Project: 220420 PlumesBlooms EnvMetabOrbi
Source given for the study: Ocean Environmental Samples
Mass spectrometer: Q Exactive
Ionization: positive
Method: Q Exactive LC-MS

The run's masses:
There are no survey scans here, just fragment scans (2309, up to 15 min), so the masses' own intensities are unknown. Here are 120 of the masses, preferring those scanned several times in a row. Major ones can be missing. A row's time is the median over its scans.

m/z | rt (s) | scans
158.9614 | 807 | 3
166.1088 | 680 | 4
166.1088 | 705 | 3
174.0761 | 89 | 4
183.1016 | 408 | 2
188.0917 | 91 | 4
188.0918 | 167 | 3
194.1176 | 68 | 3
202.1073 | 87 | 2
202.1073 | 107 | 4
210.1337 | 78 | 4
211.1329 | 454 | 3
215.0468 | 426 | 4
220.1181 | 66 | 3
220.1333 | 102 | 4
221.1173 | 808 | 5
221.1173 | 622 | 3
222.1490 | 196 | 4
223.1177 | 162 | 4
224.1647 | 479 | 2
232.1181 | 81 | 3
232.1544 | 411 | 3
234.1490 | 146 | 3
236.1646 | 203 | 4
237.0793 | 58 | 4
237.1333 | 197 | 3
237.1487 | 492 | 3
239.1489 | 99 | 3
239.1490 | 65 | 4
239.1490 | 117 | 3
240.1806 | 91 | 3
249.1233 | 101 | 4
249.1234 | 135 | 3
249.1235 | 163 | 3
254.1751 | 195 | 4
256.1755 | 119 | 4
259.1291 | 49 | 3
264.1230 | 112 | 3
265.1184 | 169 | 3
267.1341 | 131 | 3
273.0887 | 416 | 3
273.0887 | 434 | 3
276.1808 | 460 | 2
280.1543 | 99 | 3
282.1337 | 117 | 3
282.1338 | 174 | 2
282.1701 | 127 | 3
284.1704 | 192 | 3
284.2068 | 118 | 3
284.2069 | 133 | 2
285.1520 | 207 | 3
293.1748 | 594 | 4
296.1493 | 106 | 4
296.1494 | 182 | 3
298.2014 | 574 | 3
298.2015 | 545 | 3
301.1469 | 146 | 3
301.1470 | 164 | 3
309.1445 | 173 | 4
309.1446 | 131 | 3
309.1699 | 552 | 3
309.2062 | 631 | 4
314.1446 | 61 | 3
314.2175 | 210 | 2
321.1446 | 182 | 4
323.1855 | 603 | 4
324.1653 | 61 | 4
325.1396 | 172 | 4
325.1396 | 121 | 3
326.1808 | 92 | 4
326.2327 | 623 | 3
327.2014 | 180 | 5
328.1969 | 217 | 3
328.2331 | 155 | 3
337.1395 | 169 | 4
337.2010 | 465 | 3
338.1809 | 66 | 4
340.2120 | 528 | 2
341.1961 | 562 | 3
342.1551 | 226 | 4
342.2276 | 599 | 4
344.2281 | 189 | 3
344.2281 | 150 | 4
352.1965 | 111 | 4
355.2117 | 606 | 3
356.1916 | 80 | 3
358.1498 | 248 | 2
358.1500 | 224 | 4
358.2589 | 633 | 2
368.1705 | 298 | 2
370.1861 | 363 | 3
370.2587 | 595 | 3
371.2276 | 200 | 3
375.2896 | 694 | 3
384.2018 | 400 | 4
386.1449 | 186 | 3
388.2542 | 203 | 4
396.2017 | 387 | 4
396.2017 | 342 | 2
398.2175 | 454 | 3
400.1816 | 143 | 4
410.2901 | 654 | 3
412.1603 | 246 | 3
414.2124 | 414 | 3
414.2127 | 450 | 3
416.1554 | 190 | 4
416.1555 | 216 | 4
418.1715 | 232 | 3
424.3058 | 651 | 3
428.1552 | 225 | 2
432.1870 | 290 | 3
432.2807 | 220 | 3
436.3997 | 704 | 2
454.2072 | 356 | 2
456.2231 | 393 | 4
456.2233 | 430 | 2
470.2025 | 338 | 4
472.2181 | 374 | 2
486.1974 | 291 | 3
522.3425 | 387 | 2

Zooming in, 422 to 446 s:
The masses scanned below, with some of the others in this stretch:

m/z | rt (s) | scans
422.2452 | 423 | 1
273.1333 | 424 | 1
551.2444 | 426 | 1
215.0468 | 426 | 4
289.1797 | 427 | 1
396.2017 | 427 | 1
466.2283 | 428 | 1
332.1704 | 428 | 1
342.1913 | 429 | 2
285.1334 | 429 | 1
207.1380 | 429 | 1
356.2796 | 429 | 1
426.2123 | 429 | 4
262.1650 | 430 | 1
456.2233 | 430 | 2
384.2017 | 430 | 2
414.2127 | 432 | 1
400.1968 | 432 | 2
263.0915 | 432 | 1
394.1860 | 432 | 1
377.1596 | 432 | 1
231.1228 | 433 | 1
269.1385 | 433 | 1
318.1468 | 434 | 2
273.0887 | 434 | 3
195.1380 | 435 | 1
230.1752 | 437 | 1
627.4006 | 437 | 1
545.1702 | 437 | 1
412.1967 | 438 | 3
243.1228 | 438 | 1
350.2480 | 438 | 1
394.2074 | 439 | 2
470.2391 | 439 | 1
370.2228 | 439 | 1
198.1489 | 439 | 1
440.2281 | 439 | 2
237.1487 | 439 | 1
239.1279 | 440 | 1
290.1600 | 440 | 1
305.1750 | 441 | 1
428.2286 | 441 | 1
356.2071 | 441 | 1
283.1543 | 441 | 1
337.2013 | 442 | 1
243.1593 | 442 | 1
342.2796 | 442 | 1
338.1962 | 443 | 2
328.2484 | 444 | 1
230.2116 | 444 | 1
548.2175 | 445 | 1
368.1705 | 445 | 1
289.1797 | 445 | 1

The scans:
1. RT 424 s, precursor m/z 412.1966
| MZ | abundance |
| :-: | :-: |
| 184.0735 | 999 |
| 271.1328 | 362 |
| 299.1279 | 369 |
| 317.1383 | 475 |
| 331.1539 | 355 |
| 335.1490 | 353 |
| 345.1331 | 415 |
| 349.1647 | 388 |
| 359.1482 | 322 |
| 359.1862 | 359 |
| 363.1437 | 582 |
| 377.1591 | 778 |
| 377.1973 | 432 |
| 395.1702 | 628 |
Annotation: Precursor loses NH3 to 395.1702, H2O + NH3 to 377.1591. Formula candidates: C20H30NO8+ 0.88. Top candidate: [M+NH4]+ of C20H26O8. Under C20H30NO8+: peaks explained: 395.1702 C20H27O8+, 377.1591 C20H25O7+, 363.1437 C19H23O7+, 359.1482 C20H23O6+, 349.1647 C19H25O6+, 345.1331 C19H21O6+, 335.1490 C18H23O6+, 331.1539 C19H23O5+, 317.1383 C18H21O5+, 299.1279 C18H19O4+, 271.1328 C17H19O3+. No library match.

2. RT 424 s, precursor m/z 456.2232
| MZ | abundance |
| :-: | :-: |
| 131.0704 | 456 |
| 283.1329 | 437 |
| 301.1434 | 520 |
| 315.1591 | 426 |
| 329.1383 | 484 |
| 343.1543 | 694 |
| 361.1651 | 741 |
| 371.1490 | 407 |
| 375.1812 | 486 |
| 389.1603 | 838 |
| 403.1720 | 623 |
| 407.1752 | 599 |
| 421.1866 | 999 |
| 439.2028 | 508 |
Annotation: C22H34NO9+; most likely C22H30O9 as [M+NH4]+. No structure assigned.
Peak formulas, by exact mass:
- 421.1866 = C22H29O8+ (loss of H2O + NH3)
- 389.1603 = C21H25O7+
- 375.1812 = C21H27O6+
- 371.1490 = C21H23O6+
- 361.1651 = C20H25O6+
- 343.1543 = C20H23O5+
- 329.1383 = C19H21O5+
- 315.1591 = C19H23O4+
- 131.0704 = C6H11O3+

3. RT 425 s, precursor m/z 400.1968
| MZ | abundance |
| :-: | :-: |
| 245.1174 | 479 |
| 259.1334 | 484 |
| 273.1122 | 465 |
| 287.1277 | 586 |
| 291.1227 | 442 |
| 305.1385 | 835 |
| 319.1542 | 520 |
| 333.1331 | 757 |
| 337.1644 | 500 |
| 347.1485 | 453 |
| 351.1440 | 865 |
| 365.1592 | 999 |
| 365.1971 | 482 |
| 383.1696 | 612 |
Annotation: C19H30NO8+; most likely C19H26O8 as [M+NH4]+. No structure assigned.
Peak formulas, by exact mass:
- 383.1696 = C19H27O8+ (loss of NH3)
- 365.1592 = C19H25O7+ (loss of H2O + NH3)
- 351.1440 = C18H23O7+
- 347.1485 = C19H23O6+ (loss of 2 H2O + NH3)
- 337.1644 = C18H25O6+ (loss of CH5NO2)
- 333.1331 = C18H21O6+
- 319.1542 = C18H23O5+
- 305.1385 = C17H21O5+
- 291.1227 = C16H19O5+
- 287.1277 = C17H19O4+
- 273.1122 = C16H17O4+
- 259.1334 = C16H19O3+

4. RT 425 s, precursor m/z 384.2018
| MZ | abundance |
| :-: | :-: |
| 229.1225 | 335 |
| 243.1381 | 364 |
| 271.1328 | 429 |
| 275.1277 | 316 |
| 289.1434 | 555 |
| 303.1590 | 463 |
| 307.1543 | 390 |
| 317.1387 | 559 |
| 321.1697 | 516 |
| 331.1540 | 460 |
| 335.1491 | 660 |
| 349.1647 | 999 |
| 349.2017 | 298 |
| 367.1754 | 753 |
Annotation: C19H30NO7+; most likely C19H26O7 as [M+NH4]+. No structure assigned.
Peak formulas, by exact mass:
- 367.1754 = C19H27O7+ (loss of NH3)
- 349.1647 = C19H25O6+ (loss of H2O + NH3)
- 335.1491 = C18H23O6+
- 331.1540 = C19H23O5+ (loss of 2 H2O + NH3)
- 321.1697 = C18H25O5+ (loss of CH5NO2)
- 317.1387 = C18H21O5+
- 307.1543 = C17H23O5+ (loss of C2H7NO2)
- 303.1590 = C18H23O4+
- 289.1434 = C17H21O4+
- 275.1277 = C16H19O4+
- 271.1328 = C17H19O3+
- 243.1381 = C16H19O2+

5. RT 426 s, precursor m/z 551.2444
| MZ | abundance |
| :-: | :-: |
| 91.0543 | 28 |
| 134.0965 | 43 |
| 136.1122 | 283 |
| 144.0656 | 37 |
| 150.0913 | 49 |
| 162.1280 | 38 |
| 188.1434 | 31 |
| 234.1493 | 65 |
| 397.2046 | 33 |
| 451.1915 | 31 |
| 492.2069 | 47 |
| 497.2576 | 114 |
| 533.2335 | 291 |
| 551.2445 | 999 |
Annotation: Precursor loses H2O to 533.2335. By mass alone: 162.1280 C11H16N+, 150.0913 C9H12NO+, 144.0656 C6H10NO3+, 136.1122 C9H14N+, 134.0965 C9H12N+, 91.0543 C7H7+. Formula candidates: C29H41Cl2N2O4+ 0.13. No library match.

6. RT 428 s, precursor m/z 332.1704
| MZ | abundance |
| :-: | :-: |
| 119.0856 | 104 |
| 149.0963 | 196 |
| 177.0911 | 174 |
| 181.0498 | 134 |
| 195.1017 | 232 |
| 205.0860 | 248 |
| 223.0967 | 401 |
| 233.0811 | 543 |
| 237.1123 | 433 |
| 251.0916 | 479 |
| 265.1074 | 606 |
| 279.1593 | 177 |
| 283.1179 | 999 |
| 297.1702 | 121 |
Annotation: C15H26NO7+; most likely C15H22O7 as [M+NH4]+. No structure assigned.
Peak formulas, by exact mass:
- 283.1179 = C14H19O6+
- 265.1074 = C14H17O5+
- 251.0916 = C13H15O5+
- 237.1123 = C13H17O4+
- 233.0811 = C13H13O4+
- 223.0967 = C12H15O4+
- 205.0860 = C12H13O3+
- 195.1017 = C11H15O3+ (loss of C4H11NO4)
- 181.0498 = C9H9O4+
- 177.0911 = C11H13O2+
- 149.0963 = C10H13O+ (loss of C5H13NO6)
- 119.0856 = C9H11+

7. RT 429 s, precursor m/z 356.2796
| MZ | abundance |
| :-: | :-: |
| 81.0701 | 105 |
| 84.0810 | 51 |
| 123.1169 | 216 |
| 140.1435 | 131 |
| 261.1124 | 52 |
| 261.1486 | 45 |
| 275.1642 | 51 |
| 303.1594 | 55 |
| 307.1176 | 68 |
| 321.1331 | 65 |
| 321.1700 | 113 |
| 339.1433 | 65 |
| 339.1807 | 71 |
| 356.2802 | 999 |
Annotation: Ion formula C20H38NO4+; adduct and structure open. This ion alone may not settle the call.

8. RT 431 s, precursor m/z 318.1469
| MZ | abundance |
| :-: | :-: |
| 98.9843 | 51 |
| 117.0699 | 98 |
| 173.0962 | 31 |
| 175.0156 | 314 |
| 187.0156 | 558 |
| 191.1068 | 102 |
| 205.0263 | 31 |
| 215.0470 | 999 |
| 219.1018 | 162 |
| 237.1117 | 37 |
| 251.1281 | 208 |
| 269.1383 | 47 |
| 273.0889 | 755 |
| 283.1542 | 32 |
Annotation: Precursor loses C2H7N to 273.0889. Formula candidates: C14H25NO5P+ 0.58. Top candidate: [M+H]+ of C14H24NO5P. Under C14H25NO5P+: peaks explained: 273.0889 C12H18O5P+, 215.0470 C9H12O4P+, 191.1068 C12H15O2+, 187.0156 C7H8O4P+, 175.0156 C6H8O4P+, 117.0699 C9H9+, 98.9843 H4O4P+. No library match.

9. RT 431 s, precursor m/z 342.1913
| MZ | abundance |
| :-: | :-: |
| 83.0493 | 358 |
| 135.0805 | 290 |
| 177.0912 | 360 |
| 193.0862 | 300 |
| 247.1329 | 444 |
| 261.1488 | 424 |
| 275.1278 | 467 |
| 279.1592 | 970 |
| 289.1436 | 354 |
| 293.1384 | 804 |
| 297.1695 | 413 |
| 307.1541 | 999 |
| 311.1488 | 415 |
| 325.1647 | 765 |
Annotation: C17H28NO6+; most likely C17H24O6 as [M+NH4]+. No structure assigned.
Peak formulas, by exact mass:
- 325.1647 = C17H25O6+ (loss of NH3)
- 311.1488 = C16H23O6+ (loss of CH5N)
- 307.1541 = C17H23O5+ (loss of H2O + NH3)
- 297.1695 = C16H25O5+ (loss of CH3NO)
- 293.1384 = C16H21O5+
- 289.1436 = C17H21O4+ (loss of 2 H2O + NH3)
- 279.1592 = C16H23O4+ (loss of CH5NO2)
- 275.1278 = C16H19O4+
- 261.1488 = C16H21O3+
- 247.1329 = C15H19O3+
- 193.0862 = C11H13O3+ (loss of C6H15NO3)
- 177.0912 = C11H13O2+ (loss of C6H15NO4)
- 135.0805 = C9H11O+
- 83.0493 = C5H7O+

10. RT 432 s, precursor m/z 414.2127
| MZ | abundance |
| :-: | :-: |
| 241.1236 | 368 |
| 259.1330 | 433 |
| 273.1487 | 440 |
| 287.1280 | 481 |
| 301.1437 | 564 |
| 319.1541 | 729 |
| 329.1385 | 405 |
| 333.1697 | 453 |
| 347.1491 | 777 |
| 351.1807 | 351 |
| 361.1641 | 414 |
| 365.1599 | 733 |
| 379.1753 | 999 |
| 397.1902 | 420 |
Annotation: C20H32NO8+; most likely C20H28O8 as [M+NH4]+. No structure assigned.
Peak formulas, by exact mass:
- 379.1753 = C20H27O7+ (loss of H2O + NH3)
- 365.1599 = C19H25O7+
- 361.1641 = C20H25O6+ (loss of 2 H2O + NH3)
- 351.1807 = C19H27O6+ (loss of CH5NO2)
- 347.1491 = C19H23O6+
- 333.1697 = C19H25O5+
- 329.1385 = C19H21O5+
- 319.1541 = C18H23O5+
- 301.1437 = C18H21O4+
- 287.1280 = C17H19O4+
- 273.1487 = C17H21O3+

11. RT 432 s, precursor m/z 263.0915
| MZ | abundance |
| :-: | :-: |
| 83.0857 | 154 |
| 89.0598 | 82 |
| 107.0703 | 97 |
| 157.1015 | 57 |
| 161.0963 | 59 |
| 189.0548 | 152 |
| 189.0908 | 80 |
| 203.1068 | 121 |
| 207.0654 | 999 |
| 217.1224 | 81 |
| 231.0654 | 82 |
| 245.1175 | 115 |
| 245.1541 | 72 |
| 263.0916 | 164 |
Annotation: Ion formula C14H15O5+; adduct and structure open.
Peak formulas, by exact mass:
- 263.0916 = C14H15O5+ (precursor)
- 231.0654 = C13H11O4+ (loss of CH4O)
- 207.0654 = C11H11O4+ (loss of C3H4O)
- 189.0908 = C12H13O2+ (loss of C2H2O3)
- 189.0548 = C11H9O3+ (loss of C3H6O2)
- 161.0963 = C11H13O+ (loss of C3H2O4)
- 157.1015 = C12H13+ (loss of C2H2O5)
- 89.0598 = C4H9O2+ (loss of C10H6O3)
- 83.0857 = C6H11+ (loss of C8H4O5)
Ranked candidates for C14H14O5 [M+H]+:
- (3,7-dimethyl-6,8-dioxoisochromen-7-yl) propanoate, CCC(=O)OC1(C)C(=O)C=C2C=C(C)OC=C2C1=O: 11%
- none of these: 89%

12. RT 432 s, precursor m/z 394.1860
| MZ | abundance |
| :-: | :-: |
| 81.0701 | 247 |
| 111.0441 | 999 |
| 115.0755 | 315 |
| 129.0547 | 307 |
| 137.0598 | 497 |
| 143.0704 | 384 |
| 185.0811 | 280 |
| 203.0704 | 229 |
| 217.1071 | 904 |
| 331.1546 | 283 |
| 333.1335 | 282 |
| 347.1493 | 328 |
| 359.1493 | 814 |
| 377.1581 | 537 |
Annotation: [M+NH4]+ of C20H24O7; a weak lead is Ailanthone, C=C1C(O)C2(O)OCC34C(CC5C(C)=CC(=O)C(O)C5(C)C23)OC(=O)CC14 or something close to it.
Peak formulas, by exact mass:
- 359.1493 = C20H23O6+ (loss of H2O + NH3)
- 347.1493 = C19H23O6+ (loss of CH5NO)
- 333.1335 = C18H21O6+ (loss of C2H7NO)
- 331.1546 = C19H23O5+ (loss of CH5NO2)
- 217.1071 = C10H17O5+ (loss of C10H11NO2)
- 203.0704 = C12H11O3+ (loss of C8H17NO4)
- 185.0811 = C9H13O4+
- 143.0704 = C7H11O3+
- 137.0598 = C8H9O2+
- 129.0547 = C6H9O3+
- 115.0755 = C6H11O2+
- 111.0441 = C6H7O2+
- 81.0701 = C6H9+
Ranked candidates for C20H24O7 [M+NH4]+:
- Ailanthone, C=C1C(O)C2(O)OCC34C(CC5C(C)=CC(=O)C(O)C5(C)C23)OC(=O)CC14: 13%
- none of these: 87%

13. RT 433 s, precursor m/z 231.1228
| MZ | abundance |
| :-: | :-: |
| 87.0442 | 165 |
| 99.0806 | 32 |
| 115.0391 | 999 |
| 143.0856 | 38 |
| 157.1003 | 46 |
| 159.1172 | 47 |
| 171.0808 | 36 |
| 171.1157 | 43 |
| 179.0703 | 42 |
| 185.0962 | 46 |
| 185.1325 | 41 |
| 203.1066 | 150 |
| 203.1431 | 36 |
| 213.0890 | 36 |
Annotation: C11H19O5+; most likely C11H18O5 as [M+H]+. No structure assigned.
Peak formulas, by exact mass:
- 179.0703 = C10H11O3+
- 115.0391 = C5H7O3+ (loss of C6H12O2)
- 87.0442 = C4H7O2+ (loss of C7H12O3)

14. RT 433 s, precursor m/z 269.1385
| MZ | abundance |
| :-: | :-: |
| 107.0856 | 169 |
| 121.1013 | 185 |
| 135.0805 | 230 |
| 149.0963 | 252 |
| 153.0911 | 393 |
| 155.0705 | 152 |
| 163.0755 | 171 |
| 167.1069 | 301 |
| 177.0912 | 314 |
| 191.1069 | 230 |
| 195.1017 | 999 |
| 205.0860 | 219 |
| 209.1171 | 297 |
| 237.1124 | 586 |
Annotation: C14H21O5+; most likely C14H20O5 as [M+H]+. No structure assigned.
Peak formulas, by exact mass:
- 237.1124 = C13H17O4+ (loss of CH4O)
- 209.1171 = C12H17O3+ (loss of C2H4O2)
- 205.0860 = C12H13O3+
- 195.1017 = C11H15O3+ (loss of C3H6O2)
- 191.1069 = C12H15O2+ (loss of C2H6O3)
- 177.0912 = C11H13O2+ (loss of C3H8O3)
- 167.1069 = C10H15O2+ (loss of C4H6O3)
- 163.0755 = C10H11O2+ (loss of C4H10O3)
- 155.0705 = C8H11O3+ (loss of C6H10O2)
- 153.0911 = C9H13O2+ (loss of C5H8O3)
- 149.0963 = C10H13O+ (loss of C4H8O4)
- 135.0805 = C9H11O+ (loss of C5H10O4)
- 121.1013 = C9H13+ (loss of C5H8O5)
- 107.0856 = C8H11+ (loss of C6H10O5)
Ranked candidates for C14H20O5 [M+H]+:
- COC(=O)CC=CCC1C(=O)CCC1CC(=O)OC: 30%
- COC(=O)CCc1oc(CCC(=O)OC)c(C)c1C: 7%
- COC(=O)CC1C2(C)CCCC1(C(=O)OC)CC2=O: 5%
- CCCc1oc(CCC(=O)OC)c(C(=O)OC)c1C: 5%
- C=C1CCC(CC(=O)OC)C(C(C)=O)(C(=O)OC)C1: 3%
- none of these: 50%

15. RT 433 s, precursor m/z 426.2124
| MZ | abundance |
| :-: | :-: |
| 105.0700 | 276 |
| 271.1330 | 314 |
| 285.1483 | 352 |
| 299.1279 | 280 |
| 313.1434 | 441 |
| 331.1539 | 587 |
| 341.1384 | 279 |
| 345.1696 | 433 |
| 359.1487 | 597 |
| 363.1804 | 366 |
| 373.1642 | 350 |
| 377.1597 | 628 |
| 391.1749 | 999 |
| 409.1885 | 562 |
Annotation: C21H32NO8+; most likely C21H28O8 as [M+NH4]+. No structure assigned.
Peak formulas, by exact mass:
- 391.1749 = C21H27O7+ (loss of H2O + NH3)
- 377.1597 = C20H25O7+
- 373.1642 = C21H25O6+ (loss of 2 H2O + NH3)
- 363.1804 = C20H27O6+ (loss of CH5NO2)
- 359.1487 = C20H23O6+
- 345.1696 = C20H25O5+
- 341.1384 = C20H21O5+
- 331.1539 = C19H23O5+
- 313.1434 = C19H21O4+
- 299.1279 = C18H19O4+
- 285.1483 = C18H21O3+
- 105.0700 = C8H9+

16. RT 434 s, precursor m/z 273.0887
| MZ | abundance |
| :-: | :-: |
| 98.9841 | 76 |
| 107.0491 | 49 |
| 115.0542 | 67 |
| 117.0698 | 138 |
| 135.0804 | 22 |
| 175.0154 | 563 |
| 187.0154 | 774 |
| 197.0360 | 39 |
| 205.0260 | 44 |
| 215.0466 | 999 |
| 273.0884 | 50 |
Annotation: Best ion formula, uncertain: C12H18O5P+.
Peak formulas, by exact mass:
- 273.0884 = C12H18O5P+ (precursor)
- 215.0466 = C9H12O4P+ (loss of C3H6O)
- 205.0260 = C7H10O5P+ (loss of C5H8)
- 187.0154 = C7H8O4P+ (loss of C5H10O)
- 175.0154 = C6H8O4P+ (loss of C6H10O)
- 117.0698 = C9H9+ (loss of C3H9O5P)
- 115.0542 = C9H7+
- 107.0491 = C7H7O+ (loss of C5H11O4P)
- 98.9841 = H4O4P+ (loss of C12H14O)

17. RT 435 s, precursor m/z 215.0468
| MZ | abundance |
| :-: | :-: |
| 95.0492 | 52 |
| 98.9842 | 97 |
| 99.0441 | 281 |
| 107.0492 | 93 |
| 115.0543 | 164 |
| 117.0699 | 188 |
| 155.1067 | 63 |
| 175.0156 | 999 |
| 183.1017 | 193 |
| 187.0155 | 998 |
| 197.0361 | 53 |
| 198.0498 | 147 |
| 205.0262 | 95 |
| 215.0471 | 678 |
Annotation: Ion formula C9H12O4P+; adduct and structure open. This scan alone may not settle the call.
Peak formulas, by exact mass:
- 215.0471 = C9H12O4P+ (precursor)
- 197.0361 = C9H10O3P+ (loss of H2O)
- 187.0155 = C7H8O4P+ (loss of C2H4)
- 175.0156 = C6H8O4P+ (loss of C3H4)
- 117.0699 = C9H9+ (loss of H3PO4)
- 115.0543 = C9H7+
- 107.0492 = C7H7O+ (loss of C2H5O3P)
- 98.9842 = H4O4P+ (loss of C9H8)
- 95.0492 = C6H7O+ (loss of C3H5O3P)

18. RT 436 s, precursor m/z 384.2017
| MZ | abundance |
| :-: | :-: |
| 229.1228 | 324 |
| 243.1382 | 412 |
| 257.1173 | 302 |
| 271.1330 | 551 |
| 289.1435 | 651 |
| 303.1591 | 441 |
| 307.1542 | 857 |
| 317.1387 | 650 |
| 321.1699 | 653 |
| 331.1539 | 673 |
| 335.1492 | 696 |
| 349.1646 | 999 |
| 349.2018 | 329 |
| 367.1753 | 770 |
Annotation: C19H30NO7+; most likely C19H26O7 as [M+NH4]+. No structure assigned.
Peak formulas, by exact mass:
- 367.1753 = C19H27O7+ (loss of NH3)
- 349.1646 = C19H25O6+ (loss of H2O + NH3)
- 335.1492 = C18H23O6+
- 331.1539 = C19H23O5+ (loss of 2 H2O + NH3)
- 321.1699 = C18H25O5+ (loss of CH5NO2)
- 317.1387 = C18H21O5+
- 307.1542 = C17H23O5+ (loss of C2H7NO2)
- 303.1591 = C18H23O4+
- 289.1435 = C17H21O4+
- 271.1330 = C17H19O3+
- 257.1173 = C16H17O3+
- 243.1382 = C16H19O2+

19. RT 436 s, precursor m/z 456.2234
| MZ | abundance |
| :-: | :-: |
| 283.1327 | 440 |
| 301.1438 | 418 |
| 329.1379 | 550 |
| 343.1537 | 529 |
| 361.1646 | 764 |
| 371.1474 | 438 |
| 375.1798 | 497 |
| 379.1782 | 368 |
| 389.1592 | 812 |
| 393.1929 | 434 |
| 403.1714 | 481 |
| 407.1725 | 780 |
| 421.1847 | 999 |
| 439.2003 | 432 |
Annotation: C22H34NO9+; most likely C22H30O9 as [M+NH4]+. No structure assigned.
Peak formulas, by exact mass:
- 421.1847 = C22H29O8+ (loss of H2O + NH3)
- 389.1592 = C21H25O7+
- 375.1798 = C21H27O6+
- 361.1646 = C20H25O6+
- 343.1537 = C20H23O5+
- 329.1379 = C19H21O5+

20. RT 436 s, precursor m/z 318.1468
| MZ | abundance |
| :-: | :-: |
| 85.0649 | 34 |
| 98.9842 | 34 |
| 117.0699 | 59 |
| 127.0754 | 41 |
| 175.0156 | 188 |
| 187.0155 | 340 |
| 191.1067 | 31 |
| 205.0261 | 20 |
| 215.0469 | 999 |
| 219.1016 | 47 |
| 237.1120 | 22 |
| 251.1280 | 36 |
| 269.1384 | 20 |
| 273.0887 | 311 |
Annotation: Best ion formula, uncertain: C16H25KNO3+. This ion alone may not settle the call.
Peak formulas, by exact mass:
- 273.0887 = C14H18KO3+ (loss of C2H7N)
- 219.1016 = C13H15O3+
- 215.0469 = C11H12KO2+ (loss of C5H13NO)
- 187.0155 = C9H8KO2+ (loss of C7H17NO)
- 175.0156 = C8H8KO2+ (loss of C8H17NO)
- 127.0754 = C7H11O2+ (loss of C9H14KNO)
- 117.0699 = C9H9+

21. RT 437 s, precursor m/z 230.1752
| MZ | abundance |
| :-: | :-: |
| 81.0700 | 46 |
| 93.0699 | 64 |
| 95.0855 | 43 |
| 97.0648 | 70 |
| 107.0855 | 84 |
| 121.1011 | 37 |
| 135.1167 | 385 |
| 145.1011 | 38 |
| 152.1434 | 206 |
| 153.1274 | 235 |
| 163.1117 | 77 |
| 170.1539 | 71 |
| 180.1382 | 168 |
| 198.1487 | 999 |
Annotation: C12H24NO3+; most likely C12H23NO3 as [M+H]+. No structure assigned. Class: Fatty Acyls.
Peak formulas, by exact mass:
- 198.1487 = C11H20NO2+ (loss of CH4O)
- 180.1382 = C11H18NO+
- 170.1539 = C10H20NO+ (loss of C2H4O2)
- 163.1117 = C11H15O+
- 153.1274 = C10H17O+ (loss of C2H7NO2)
- 152.1434 = C10H18N+ (loss of C2H6O3)
- 135.1167 = C10H15+
- 107.0855 = C8H11+
- 97.0648 = C6H9O+ (loss of C6H15NO2)
- 95.0855 = C7H11+ (loss of C5H13NO3)
- 93.0699 = C7H9+
- 81.0700 = C6H9+ (loss of C6H15NO3)

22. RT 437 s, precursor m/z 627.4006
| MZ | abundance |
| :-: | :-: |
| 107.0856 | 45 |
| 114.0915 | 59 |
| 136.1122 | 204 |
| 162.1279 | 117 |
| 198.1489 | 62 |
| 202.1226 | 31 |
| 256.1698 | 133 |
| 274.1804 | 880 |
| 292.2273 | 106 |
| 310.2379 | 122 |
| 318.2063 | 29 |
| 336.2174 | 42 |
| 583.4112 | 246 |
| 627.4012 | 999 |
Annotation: C36H55N2O7+; most likely C36H54N2O7 as [M+H]+. No structure assigned.
Peak formulas, by exact mass:
- 627.4012 = C36H55N2O7+ (precursor)
- 583.4112 = C35H55N2O5+ (loss of CO2)
- 336.2174 = C19H30NO4+
- 310.2379 = C18H32NO3+
- 292.2273 = C18H30NO2+
- 274.1804 = C17H24NO2+
- 256.1698 = C17H22NO+
- 198.1489 = C11H20NO2+
- 162.1279 = C11H16N+
- 136.1122 = C9H14N+
- 114.0915 = C6H12NO+
- 107.0856 = C8H11+

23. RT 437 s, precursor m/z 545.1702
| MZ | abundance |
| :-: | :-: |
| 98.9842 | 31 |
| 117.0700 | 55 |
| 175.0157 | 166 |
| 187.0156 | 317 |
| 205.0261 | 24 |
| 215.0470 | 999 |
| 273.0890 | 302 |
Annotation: Formula candidates: C24H35O10P2+ 0.67; C18H34NaO17+ 0.27. Top candidate: [M+H]+ of C24H34O10P2. Under C24H35O10P2+: fragment formulas: 273.0890 C12H18O5P+, 215.0470 C9H12O4P+, 187.0156 C7H8O4P+, 175.0157 C6H8O4P+, 117.0700 C9H9+. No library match.

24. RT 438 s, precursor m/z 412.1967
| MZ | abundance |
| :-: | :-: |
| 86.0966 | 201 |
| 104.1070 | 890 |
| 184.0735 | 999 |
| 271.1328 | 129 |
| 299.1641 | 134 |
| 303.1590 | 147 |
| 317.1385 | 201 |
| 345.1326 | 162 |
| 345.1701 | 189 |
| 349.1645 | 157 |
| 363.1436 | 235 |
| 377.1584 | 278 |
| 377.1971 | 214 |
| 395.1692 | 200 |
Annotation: Precursor loses NH3 to 395.1692. Formula candidates: C20H30NO8+ 0.88. Under C20H30NO8+: fragment formulas: 395.1692 C20H27O8+, 363.1436 C19H23O7+, 349.1645 C19H25O6+, 345.1326 C19H21O6+, 317.1385 C18H21O5+, 303.1590 C18H23O4+, 299.1641 C19H23O3+, 271.1328 C17H19O3+. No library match.

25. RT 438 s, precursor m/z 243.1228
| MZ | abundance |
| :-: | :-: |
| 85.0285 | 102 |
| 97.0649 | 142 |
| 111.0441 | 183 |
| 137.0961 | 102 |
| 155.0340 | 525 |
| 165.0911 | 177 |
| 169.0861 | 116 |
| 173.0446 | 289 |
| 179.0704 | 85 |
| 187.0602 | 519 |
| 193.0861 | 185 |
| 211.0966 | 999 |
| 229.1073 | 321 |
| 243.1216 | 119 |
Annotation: C12H19O5+; most likely C12H18O5 as [M+H]+. No structure assigned.
Peak formulas, by exact mass:
- 243.1216 = C12H19O5+ (precursor)
- 229.1073 = C11H17O5+ (loss of CH2)
- 211.0966 = C11H15O4+ (loss of CH4O)
- 193.0861 = C11H13O3+
- 187.0602 = C8H11O5+ (loss of C4H8)
- 179.0704 = C10H11O3+
- 173.0446 = C7H9O5+ (loss of C5H10)
- 169.0861 = C9H13O3+ (loss of C3H6O2)
- 165.0911 = C10H13O2+ (loss of C2H6O3)
- 155.0340 = C7H7O4+ (loss of C5H12O)
- 137.0961 = C9H13O+ (loss of C3H6O4)
- 111.0441 = C6H7O2+ (loss of C6H12O3)
- 97.0649 = C6H9O+ (loss of C6H10O4)
- 85.0285 = C4H5O2+ (loss of C8H14O3)

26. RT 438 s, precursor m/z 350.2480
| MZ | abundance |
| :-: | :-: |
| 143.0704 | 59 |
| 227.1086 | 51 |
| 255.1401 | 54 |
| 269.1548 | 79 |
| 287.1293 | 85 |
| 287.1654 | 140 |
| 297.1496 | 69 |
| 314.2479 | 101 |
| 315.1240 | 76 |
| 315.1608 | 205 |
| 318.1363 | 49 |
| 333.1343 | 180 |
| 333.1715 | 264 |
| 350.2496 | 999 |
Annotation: By mass alone: 143.0704 C7H11O3+. No confident formula. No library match.

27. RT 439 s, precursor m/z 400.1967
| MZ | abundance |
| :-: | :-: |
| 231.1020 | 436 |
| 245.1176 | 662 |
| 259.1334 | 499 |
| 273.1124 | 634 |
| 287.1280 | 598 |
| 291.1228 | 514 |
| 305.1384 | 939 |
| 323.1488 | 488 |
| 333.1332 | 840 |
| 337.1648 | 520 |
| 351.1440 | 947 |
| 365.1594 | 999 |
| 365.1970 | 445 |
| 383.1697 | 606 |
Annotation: C19H30NO8+; most likely C19H26O8 as [M+NH4]+. No structure assigned.
Peak formulas, by exact mass:
- 383.1697 = C19H27O8+ (loss of NH3)
- 365.1594 = C19H25O7+ (loss of H2O + NH3)
- 351.1440 = C18H23O7+
- 337.1648 = C18H25O6+ (loss of CH5NO2)
- 333.1332 = C18H21O6+
- 323.1488 = C17H23O6+ (loss of C2H7NO2)
- 305.1384 = C17H21O5+
- 291.1228 = C16H19O5+
- 287.1280 = C17H19O4+
- 273.1124 = C16H17O4+
- 259.1334 = C16H19O3+

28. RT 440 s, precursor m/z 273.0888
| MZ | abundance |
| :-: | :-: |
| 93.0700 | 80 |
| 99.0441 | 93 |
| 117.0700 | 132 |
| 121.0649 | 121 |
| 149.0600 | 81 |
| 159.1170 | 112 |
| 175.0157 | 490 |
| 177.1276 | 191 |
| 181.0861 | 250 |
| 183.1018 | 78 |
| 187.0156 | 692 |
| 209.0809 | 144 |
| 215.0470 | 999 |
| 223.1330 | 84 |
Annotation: Best ion formula, uncertain: C12H18O5P+.
Peak formulas, by exact mass:
- 215.0470 = C9H12O4P+ (loss of C3H6O)
- 187.0156 = C7H8O4P+ (loss of C5H10O)
- 177.1276 = C12H17O+ (loss of HO4P)
- 175.0157 = C6H8O4P+ (loss of C6H10O)
- 149.0600 = C9H9O2+ (loss of C3H9O3P)
- 121.0649 = C8H9O+ (loss of C4H9O4P)
- 117.0700 = C9H9+ (loss of C3H9O5P)
- 99.0441 = C5H7O2+ (loss of C7H11O3P)
- 93.0700 = C7H9+ (loss of C5H9O5P)

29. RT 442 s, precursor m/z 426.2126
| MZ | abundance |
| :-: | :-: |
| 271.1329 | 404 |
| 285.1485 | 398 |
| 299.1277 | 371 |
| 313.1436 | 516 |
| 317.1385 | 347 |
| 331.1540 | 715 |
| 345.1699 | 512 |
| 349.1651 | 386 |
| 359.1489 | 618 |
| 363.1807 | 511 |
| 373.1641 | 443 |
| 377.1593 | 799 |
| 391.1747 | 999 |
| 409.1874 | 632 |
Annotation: C21H32NO8+; most likely C21H28O8 as [M+NH4]+. No structure assigned.
Peak formulas, by exact mass:
- 391.1747 = C21H27O7+ (loss of H2O + NH3)
- 377.1593 = C20H25O7+
- 373.1641 = C21H25O6+ (loss of 2 H2O + NH3)
- 363.1807 = C20H27O6+ (loss of CH5NO2)
- 359.1489 = C20H23O6+
- 349.1651 = C19H25O6+ (loss of C2H7NO2)
- 345.1699 = C20H25O5+
- 331.1540 = C19H23O5+
- 317.1385 = C18H21O5+
- 313.1436 = C19H21O4+
- 299.1277 = C18H19O4+
- 285.1485 = C18H21O3+

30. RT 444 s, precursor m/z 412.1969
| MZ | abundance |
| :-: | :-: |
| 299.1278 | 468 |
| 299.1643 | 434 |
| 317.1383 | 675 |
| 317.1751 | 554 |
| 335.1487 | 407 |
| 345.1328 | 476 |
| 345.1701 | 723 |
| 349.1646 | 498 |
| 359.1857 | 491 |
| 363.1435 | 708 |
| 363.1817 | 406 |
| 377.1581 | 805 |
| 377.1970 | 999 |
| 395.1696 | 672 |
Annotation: C20H30NO8+; most likely C20H26O8 as [M+NH4]+. No structure assigned. This scan alone may not settle the call.
Peak formulas, by exact mass:
- 395.1696 = C20H27O8+ (loss of NH3)
- 363.1435 = C19H23O7+
- 349.1646 = C19H25O6+ (loss of CH5NO2)
- 345.1328 = C19H21O6+
- 335.1487 = C18H23O6+ (loss of C2H7NO2)
- 317.1751 = C19H25O4+ (loss of CH5NO4)
- 317.1383 = C18H21O5+
- 299.1643 = C19H23O3+
- 299.1278 = C18H19O4+

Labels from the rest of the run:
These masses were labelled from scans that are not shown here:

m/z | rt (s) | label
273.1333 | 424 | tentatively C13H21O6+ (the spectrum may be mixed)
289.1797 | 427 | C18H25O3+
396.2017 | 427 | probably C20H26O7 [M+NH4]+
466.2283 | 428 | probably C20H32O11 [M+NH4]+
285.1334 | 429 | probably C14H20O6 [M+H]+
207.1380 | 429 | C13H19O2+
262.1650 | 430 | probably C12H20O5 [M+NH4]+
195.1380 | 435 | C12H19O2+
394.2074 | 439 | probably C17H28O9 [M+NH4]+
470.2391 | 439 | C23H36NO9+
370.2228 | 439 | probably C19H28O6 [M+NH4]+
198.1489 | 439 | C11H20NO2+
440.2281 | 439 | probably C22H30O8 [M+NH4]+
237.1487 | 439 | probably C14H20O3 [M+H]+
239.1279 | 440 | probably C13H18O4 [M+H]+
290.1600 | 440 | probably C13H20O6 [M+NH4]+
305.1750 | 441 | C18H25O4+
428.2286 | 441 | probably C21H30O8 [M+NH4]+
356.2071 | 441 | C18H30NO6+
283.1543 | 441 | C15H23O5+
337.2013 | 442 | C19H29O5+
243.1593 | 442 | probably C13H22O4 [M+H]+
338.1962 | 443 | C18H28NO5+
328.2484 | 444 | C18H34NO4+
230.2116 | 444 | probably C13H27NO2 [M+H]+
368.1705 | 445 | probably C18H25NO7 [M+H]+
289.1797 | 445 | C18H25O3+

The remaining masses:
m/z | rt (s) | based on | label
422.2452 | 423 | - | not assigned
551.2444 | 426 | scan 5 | not assigned
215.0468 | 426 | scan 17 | probably C9H12O4P+
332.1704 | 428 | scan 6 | probably C15H22O7 [M+NH4]+
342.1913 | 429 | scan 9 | probably C17H24O6 [M+NH4]+
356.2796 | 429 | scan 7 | probably C20H38NO4+
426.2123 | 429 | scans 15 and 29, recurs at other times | probably C21H28O8 [M+NH4]+ (perhaps background, or a peak's tail)
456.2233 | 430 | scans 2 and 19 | probably C22H30O9 [M+NH4]+
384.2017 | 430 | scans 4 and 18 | probably C19H26O7 [M+NH4]+
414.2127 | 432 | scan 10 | probably C20H28O8 [M+NH4]+
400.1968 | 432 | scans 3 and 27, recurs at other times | probably C19H26O8 [M+NH4]+ (perhaps background, or a peak's tail)
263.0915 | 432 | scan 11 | C14H15O5+
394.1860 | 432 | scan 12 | tentatively Ailanthone or an isomer, C20H24O7 [M+NH4]+
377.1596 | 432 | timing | probably [M+H]+ of the molecule that gives 394.1860 (tentatively Ailanthone or an isomer)
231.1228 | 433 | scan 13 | probably C11H18O5 [M+H]+
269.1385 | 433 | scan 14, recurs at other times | probably C14H20O5 [M+H]+ (perhaps background, or a peak's tail)
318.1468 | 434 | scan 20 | tentatively C16H25KNO3+
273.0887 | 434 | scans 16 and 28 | tentatively C12H18O5P+
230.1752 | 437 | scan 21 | probably C12H23NO3 [M+H]+
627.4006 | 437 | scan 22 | probably C36H54N2O7 [M+H]+
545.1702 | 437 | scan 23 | not assigned
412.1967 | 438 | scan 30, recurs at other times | probably C20H26O8 [M+NH4]+ (perhaps background, or a peak's tail)
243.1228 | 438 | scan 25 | probably C12H18O5 [M+H]+
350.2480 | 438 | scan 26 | not assigned
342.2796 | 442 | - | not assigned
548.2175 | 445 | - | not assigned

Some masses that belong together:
- At 432 s, 2 masses probably come from one molecule, tentatively Ailanthone or an isomer (C20H24O7): 394.1860 [M+NH4]+ and 377.1596 [M+H]+.